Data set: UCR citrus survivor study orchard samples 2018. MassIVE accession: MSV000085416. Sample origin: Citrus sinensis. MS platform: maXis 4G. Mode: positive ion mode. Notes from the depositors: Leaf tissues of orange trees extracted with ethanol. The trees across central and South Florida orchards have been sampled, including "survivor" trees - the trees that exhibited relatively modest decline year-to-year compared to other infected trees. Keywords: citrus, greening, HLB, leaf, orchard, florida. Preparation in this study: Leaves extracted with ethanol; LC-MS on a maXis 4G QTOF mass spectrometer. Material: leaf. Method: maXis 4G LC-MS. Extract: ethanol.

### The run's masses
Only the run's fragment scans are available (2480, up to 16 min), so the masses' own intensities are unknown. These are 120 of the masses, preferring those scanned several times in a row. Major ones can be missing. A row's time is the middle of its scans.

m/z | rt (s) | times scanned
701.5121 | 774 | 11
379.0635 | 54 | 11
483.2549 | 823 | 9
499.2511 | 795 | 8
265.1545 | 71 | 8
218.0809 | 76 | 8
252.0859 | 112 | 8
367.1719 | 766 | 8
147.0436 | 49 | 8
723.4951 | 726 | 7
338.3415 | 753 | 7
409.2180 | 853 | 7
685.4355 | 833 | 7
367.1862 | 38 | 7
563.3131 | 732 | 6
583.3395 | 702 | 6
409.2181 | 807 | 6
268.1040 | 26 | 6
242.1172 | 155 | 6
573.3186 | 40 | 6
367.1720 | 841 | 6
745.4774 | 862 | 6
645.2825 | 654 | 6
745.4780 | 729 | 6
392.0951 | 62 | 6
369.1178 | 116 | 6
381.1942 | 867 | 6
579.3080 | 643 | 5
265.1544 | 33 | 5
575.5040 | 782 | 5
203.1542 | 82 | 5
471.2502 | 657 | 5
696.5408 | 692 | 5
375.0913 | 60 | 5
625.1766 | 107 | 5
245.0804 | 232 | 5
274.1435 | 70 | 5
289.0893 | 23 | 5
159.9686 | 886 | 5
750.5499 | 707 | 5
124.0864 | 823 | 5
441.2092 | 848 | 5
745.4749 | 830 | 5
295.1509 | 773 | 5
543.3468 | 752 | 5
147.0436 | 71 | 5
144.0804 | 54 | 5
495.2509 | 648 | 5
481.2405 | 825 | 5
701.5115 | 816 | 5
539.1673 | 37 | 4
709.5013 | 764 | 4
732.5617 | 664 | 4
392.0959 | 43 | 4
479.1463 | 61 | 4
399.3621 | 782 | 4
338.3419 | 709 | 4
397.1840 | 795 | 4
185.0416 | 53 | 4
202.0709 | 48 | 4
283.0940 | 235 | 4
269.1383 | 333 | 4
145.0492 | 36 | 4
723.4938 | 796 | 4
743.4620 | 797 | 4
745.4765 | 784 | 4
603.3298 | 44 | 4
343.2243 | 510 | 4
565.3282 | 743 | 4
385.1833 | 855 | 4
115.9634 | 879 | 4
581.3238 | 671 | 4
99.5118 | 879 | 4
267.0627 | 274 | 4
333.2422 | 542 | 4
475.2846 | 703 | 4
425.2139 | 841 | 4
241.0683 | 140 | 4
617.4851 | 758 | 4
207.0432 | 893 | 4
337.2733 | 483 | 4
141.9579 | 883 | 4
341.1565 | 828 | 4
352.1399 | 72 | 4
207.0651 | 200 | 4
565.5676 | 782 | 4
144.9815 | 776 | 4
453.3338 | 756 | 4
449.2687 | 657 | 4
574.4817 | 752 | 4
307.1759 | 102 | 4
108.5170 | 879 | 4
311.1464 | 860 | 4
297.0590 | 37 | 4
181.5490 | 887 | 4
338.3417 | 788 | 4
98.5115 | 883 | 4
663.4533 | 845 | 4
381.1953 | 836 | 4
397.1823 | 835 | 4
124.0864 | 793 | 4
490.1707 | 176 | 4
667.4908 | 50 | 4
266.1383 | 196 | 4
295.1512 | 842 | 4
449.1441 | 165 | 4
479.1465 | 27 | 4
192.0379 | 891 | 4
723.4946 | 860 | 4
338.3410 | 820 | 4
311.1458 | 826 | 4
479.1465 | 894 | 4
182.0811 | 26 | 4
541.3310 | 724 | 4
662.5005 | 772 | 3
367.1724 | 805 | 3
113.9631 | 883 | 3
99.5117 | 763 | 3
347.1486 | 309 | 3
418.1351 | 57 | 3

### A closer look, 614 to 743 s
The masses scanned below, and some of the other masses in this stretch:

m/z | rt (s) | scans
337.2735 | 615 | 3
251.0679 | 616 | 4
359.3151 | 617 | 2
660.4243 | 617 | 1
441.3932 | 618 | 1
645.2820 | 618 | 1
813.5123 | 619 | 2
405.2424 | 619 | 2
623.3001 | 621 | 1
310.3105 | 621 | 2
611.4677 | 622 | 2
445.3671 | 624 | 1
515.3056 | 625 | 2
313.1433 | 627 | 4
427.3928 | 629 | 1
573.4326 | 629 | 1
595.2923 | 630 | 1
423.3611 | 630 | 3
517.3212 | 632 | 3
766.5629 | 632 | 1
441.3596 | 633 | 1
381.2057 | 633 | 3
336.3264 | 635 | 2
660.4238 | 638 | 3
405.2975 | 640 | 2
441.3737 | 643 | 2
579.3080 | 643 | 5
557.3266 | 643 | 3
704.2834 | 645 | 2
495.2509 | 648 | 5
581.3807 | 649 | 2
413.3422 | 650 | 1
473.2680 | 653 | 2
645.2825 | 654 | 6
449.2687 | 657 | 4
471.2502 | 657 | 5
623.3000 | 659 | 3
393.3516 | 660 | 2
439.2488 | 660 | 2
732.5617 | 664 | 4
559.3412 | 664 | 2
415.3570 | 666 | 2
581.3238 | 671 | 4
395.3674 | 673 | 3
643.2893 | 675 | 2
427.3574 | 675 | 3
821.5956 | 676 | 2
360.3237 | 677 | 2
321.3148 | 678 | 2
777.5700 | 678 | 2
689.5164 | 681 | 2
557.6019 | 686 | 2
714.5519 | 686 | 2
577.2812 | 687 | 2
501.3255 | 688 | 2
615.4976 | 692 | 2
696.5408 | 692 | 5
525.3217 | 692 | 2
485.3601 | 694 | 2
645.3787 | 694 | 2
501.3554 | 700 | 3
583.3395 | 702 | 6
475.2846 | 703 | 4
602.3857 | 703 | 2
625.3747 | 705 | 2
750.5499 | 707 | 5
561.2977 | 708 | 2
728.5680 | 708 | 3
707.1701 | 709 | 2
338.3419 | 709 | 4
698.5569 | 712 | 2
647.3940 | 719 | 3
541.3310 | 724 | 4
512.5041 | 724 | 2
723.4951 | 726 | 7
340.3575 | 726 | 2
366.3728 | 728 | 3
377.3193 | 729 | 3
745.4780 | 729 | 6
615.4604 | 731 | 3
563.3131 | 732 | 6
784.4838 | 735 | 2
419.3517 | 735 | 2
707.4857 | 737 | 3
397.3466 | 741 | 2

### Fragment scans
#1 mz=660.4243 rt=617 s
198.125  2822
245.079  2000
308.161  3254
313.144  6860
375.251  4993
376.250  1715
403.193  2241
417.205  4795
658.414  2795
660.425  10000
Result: No formula scored well. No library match.

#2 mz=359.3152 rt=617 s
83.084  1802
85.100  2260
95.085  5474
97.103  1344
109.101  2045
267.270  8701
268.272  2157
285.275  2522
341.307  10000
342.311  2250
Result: The ion is C21H43O4+. A better scan would help confirm this.

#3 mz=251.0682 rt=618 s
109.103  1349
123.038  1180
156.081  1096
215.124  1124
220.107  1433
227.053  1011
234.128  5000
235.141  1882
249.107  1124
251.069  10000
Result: No formula scored well. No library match.

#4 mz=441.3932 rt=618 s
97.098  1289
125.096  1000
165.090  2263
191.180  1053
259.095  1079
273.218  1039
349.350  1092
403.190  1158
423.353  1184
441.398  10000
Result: Fragments with one fitting formula: 125.096 C8H13O+. No formula scored well. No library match.

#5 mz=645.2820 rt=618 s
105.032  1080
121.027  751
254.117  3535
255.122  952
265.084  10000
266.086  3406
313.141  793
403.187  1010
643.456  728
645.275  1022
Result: Best ion formula, uncertain: C39H42NaO7+. This ion alone may not settle the call.

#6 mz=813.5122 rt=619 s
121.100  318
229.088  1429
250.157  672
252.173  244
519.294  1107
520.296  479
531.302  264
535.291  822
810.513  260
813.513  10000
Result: Best ion formula, uncertain: C45H74NaO11+. A better scan would help confirm this.

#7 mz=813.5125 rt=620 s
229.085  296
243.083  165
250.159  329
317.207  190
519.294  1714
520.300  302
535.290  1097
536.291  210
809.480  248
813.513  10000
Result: Best ion formula, uncertain: C45H74NaO11+. A better scan would help confirm this.
Peak assignments:
m/z 229.085 C14H13O3+
m/z 243.083 C9H16NaO6+
m/z 317.207 C18H30NaO3+
m/z 519.294 C29H43O8+
m/z 535.290 C29H43O9+
m/z 813.513 precursor

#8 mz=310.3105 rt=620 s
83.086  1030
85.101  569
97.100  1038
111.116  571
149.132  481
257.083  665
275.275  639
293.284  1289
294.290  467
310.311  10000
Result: The ion is C20H40NO+.
Peak assignments:
m/z 83.086 C6H11+
m/z 85.101 C6H13+
m/z 97.100 C7H13+
m/z 111.116 C8H15+
m/z 149.132 C11H17+
m/z 293.284 C20H37O+ (loss of NH3)
m/z 310.311 precursor

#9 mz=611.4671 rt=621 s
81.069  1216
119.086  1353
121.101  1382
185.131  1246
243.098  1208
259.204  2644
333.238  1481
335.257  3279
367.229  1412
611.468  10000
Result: Best ion formula, uncertain: C39H63O5+.

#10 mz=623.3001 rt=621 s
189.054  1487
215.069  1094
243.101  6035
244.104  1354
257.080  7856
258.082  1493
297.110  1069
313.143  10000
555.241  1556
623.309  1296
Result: Best ion formula, uncertain: C39H43O7+.
Peak assignments:
m/z 189.054 C11H9O3+
m/z 215.069 C13H11O3+
m/z 243.101 C15H15O3+
m/z 257.080 C15H13O4+
m/z 297.110 C18H17O4+
m/z 313.143 C19H21O4+

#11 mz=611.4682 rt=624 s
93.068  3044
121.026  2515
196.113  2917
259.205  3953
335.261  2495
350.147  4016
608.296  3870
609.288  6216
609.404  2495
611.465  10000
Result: The ion is C39H63O5+. A better scan would help confirm this. Some main peaks are unassigned, so the spectrum may be mixed.

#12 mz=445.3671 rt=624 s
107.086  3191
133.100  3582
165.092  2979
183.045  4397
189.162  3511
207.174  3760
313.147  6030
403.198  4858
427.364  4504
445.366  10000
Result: Best ion formula, uncertain: C29H49O3+. Some main peaks are unassigned, so the spectrum may be mixed.

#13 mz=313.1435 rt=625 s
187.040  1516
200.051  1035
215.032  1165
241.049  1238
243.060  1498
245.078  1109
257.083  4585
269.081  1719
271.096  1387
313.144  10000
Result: C19H21O4+; most likely C19H20O4 as [M+H]+. No structure assigned.

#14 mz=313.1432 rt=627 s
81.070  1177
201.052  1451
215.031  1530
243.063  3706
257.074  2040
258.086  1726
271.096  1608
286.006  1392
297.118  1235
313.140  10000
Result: Neutral losses: C3H6 to 271.096. Fragments with one fitting formula: 81.070 C6H9+. No formula scored well. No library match.

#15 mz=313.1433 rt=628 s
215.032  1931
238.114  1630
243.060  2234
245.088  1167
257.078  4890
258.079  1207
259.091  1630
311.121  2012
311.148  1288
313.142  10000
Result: Best ion formula, uncertain: C19H21O4+. Some main peaks are unassigned, so the spectrum may be mixed.

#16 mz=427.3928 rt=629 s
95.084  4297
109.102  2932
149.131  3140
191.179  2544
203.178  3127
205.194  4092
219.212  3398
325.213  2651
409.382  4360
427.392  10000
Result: C30H51O+; most likely C30H50O as [M+H]+. No structure assigned.

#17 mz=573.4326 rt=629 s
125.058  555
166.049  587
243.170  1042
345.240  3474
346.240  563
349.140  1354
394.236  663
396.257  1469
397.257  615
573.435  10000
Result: Best ion formula, uncertain: C30H62NaO8+. This ion alone may not settle the call.

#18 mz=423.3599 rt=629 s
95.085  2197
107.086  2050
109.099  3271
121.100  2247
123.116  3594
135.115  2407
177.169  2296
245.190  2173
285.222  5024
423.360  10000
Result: The ion is C30H47O+. A better scan would help confirm this.

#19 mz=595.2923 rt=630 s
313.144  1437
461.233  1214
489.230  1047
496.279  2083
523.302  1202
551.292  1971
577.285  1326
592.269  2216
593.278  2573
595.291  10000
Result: C35H39N4O5+; most likely C35H38N4O5 as [M+H]+. No structure assigned. Class: Tetrapyrroles and derivatives. A better scan would help confirm this.
Peak assignments:
m/z 489.230 C33H31NO3+•
m/z 496.279 C31H36N4O2+•
m/z 523.302 C33H39N4O2+ (loss of C2O3)
m/z 595.291 precursor

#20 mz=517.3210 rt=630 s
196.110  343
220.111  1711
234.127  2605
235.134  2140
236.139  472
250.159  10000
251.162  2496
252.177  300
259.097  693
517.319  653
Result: Best ion formula, uncertain: C36H41N2O+. A better scan would help confirm this.
Peak assignments:
m/z 220.111 C16H14N+
m/z 234.127 C17H16N+
m/z 235.134 C17H17N+•
m/z 250.159 C18H20N+
m/z 517.319 precursor

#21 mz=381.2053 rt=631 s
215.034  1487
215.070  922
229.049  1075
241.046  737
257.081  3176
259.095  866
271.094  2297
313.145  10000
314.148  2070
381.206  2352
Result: Best ion formula, uncertain: C24H29O4+. A better scan would help confirm this.

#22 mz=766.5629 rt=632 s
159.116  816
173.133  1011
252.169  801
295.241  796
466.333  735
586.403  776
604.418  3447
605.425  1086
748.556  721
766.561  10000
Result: Fragments with one fitting formula: 159.116 C12H15+. No formula scored well. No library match.

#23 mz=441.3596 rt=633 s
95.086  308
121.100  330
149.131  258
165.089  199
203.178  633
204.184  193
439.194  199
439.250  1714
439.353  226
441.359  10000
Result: Fragments with one fitting formula: 149.131 C11H17+, 121.100 C9H13+. No formula scored well. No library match.

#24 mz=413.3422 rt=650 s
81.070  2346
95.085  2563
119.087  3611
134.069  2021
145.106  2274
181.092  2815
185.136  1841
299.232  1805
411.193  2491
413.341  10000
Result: Best ion formula, uncertain: C28H45O2+. Some main peaks are unassigned, so the spectrum may be mixed.

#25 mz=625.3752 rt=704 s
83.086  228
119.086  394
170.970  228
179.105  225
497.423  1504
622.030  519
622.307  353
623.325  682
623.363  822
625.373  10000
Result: Fragments with one fitting formula: 119.086 C9H11+, 83.086 C6H11+. No formula scored well. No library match.

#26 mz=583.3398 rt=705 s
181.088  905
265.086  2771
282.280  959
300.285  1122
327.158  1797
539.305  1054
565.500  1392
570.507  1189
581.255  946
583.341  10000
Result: No formula scored well. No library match.

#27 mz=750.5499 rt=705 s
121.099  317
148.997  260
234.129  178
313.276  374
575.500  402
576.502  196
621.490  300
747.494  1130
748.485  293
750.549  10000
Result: Best ion formula, uncertain: C41H77NNaO9+. This ion alone may not settle the call.

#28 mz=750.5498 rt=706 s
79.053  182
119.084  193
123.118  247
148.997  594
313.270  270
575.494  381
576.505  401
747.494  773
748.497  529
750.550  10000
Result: Best ion formula, uncertain: C41H77NNaO9+. This ion alone may not settle the call.

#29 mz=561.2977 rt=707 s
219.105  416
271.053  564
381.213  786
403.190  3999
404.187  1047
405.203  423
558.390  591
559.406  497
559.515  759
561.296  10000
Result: No formula scored well. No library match.

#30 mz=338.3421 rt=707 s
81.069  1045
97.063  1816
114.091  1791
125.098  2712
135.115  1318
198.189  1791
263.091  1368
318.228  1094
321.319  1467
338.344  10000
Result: Fragments with one fitting formula: 114.091 C6H12NO+, 81.069 C6H9+. No formula scored well. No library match.

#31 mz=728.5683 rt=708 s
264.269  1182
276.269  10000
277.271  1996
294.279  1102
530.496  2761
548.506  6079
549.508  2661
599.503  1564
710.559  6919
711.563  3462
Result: The ion is C41H78NO9+. A better scan would help confirm this.

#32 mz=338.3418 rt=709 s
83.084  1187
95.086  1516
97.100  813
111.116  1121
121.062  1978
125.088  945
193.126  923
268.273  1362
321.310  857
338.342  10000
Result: Best ion formula, uncertain: C22H44NO+.

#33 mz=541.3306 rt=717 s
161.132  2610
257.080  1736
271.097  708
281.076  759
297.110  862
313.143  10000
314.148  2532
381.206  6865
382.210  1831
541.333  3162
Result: Fragments with one fitting formula: 161.132 C12H17+. Candidate ion formulas, none certain: C28H49N2O6S+ 0.19. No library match.

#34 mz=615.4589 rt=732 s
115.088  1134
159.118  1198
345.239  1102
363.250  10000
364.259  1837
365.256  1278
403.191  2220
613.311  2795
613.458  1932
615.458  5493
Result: Best ion formula, uncertain: C36H64NaO6+.
Peak assignments:
m/z 363.250 C20H36NaO4+
m/z 615.458 precursor

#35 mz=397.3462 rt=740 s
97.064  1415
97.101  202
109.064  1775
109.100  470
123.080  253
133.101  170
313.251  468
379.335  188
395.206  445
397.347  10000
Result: The ion is C28H45O+. Class: Steroids and steroid derivatives.
Chance of each structure for C28H44O [M+H]+:
C=CC(C)CCCC(C)C1CCC2C3CCC4=CC(=O)CCC4(C)C3CCC12C (0.14)
C=C(C)C(C)CCC(C)C1CCC2C3CCC4=CC(=O)CCC4(C)C3CCC12C (0.09)
CC(C)=C(C)CCC(C)C1CCC2C3CCC4=CC(=O)CCC4(C)C3CCC12C (0.08)
CC(C)C(C)C=CC(C)C1CCC2C3CCC4=CC(=O)CCC4(C)C3CCC12C (0.05)
CCC(C=CCC1CCC2C3CCC4=CC(=O)CCC4(C)C3CCC12C)C(C)C (0.04)
none of these (0.60)
Peak assignments:
m/z 97.064 C6H9O+
m/z 97.101 C7H13+
m/z 109.064 C7H9O+
m/z 109.100 C8H13+
m/z 123.080 C8H11O+
m/z 133.101 C10H13+
m/z 313.251 C22H33O+ (loss of C6H12)
m/z 379.335 C28H43+ (loss of H2O)
m/z 397.347 precursor

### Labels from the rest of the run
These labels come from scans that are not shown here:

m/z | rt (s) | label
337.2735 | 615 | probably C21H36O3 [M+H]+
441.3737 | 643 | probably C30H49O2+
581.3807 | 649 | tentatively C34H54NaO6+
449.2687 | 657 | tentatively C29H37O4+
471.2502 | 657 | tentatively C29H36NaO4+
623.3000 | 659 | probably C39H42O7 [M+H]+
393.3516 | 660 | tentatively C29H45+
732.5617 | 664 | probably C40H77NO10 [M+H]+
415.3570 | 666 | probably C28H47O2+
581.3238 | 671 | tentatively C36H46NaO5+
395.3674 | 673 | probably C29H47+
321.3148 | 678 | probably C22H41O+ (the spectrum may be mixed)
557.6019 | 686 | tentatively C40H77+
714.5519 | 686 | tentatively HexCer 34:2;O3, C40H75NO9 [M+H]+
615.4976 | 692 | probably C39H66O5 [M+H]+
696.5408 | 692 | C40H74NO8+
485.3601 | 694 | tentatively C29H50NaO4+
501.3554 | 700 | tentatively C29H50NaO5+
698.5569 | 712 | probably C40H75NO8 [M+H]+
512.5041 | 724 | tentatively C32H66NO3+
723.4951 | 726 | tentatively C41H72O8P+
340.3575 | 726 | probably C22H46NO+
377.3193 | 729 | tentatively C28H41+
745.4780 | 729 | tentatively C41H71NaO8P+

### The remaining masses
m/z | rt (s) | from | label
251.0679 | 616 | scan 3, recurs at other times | unlabelled (perhaps background, or a peak's tail)
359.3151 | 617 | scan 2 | probably C21H43O4+
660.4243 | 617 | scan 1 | unlabelled
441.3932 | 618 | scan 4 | unlabelled
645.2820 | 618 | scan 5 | tentatively C39H42NaO7+
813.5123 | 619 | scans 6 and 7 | tentatively C45H74NaO11+
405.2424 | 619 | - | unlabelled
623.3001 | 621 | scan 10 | tentatively C39H43O7+
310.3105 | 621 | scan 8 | C20H40NO+
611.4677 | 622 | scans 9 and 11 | tentatively C39H63O5+
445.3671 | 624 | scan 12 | tentatively C29H49O3+ (the spectrum may be mixed)
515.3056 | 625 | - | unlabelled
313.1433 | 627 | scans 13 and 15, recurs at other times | probably C19H20O4 [M+H]+ (perhaps background, or a peak's tail)
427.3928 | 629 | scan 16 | probably C30H50O [M+H]+
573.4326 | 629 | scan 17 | tentatively C30H62NaO8+, in a PEG-type series, so probably a contaminant
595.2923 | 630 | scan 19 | probably C35H38N4O5 [M+H]+
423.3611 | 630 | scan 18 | probably C30H47O+
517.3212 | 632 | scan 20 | tentatively C36H41N2O+
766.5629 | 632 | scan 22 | unlabelled
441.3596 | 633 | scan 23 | unlabelled
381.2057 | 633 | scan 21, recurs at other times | tentatively C24H29O4+ (perhaps background, or a peak's tail)
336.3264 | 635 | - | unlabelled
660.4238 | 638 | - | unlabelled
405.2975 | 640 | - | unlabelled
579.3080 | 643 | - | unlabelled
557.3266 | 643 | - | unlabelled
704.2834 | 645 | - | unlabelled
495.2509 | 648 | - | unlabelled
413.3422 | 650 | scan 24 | tentatively C28H45O2+ (the spectrum may be mixed)
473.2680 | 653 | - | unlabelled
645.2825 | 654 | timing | probably [M+Na]+ of the molecule that gives 623.3000 (C39H42O7)
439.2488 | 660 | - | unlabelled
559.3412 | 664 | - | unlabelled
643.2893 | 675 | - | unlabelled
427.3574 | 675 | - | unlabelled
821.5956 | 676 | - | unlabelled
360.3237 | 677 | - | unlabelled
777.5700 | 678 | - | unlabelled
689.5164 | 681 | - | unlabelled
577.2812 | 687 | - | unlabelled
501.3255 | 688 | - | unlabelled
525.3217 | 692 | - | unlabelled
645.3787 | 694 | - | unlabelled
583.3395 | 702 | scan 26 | unlabelled
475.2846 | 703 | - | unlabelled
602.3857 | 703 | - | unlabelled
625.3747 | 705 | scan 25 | unlabelled
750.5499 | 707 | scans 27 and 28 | tentatively C41H77NNaO9+
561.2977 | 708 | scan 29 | unlabelled
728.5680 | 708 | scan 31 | probably C41H78NO9+
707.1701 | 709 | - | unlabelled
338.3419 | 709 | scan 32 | tentatively C22H44NO+
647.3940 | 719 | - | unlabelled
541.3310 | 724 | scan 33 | unlabelled
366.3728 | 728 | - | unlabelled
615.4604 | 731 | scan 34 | tentatively C36H64NaO6+
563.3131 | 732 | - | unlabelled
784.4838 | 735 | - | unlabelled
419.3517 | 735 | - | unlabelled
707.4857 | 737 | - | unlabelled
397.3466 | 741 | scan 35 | C28H45O+

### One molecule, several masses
- At 659 s, 2 masses probably come from one molecule, C39H42O7: 623.3000 [M+H]+ and 645.2825 [M+Na]+.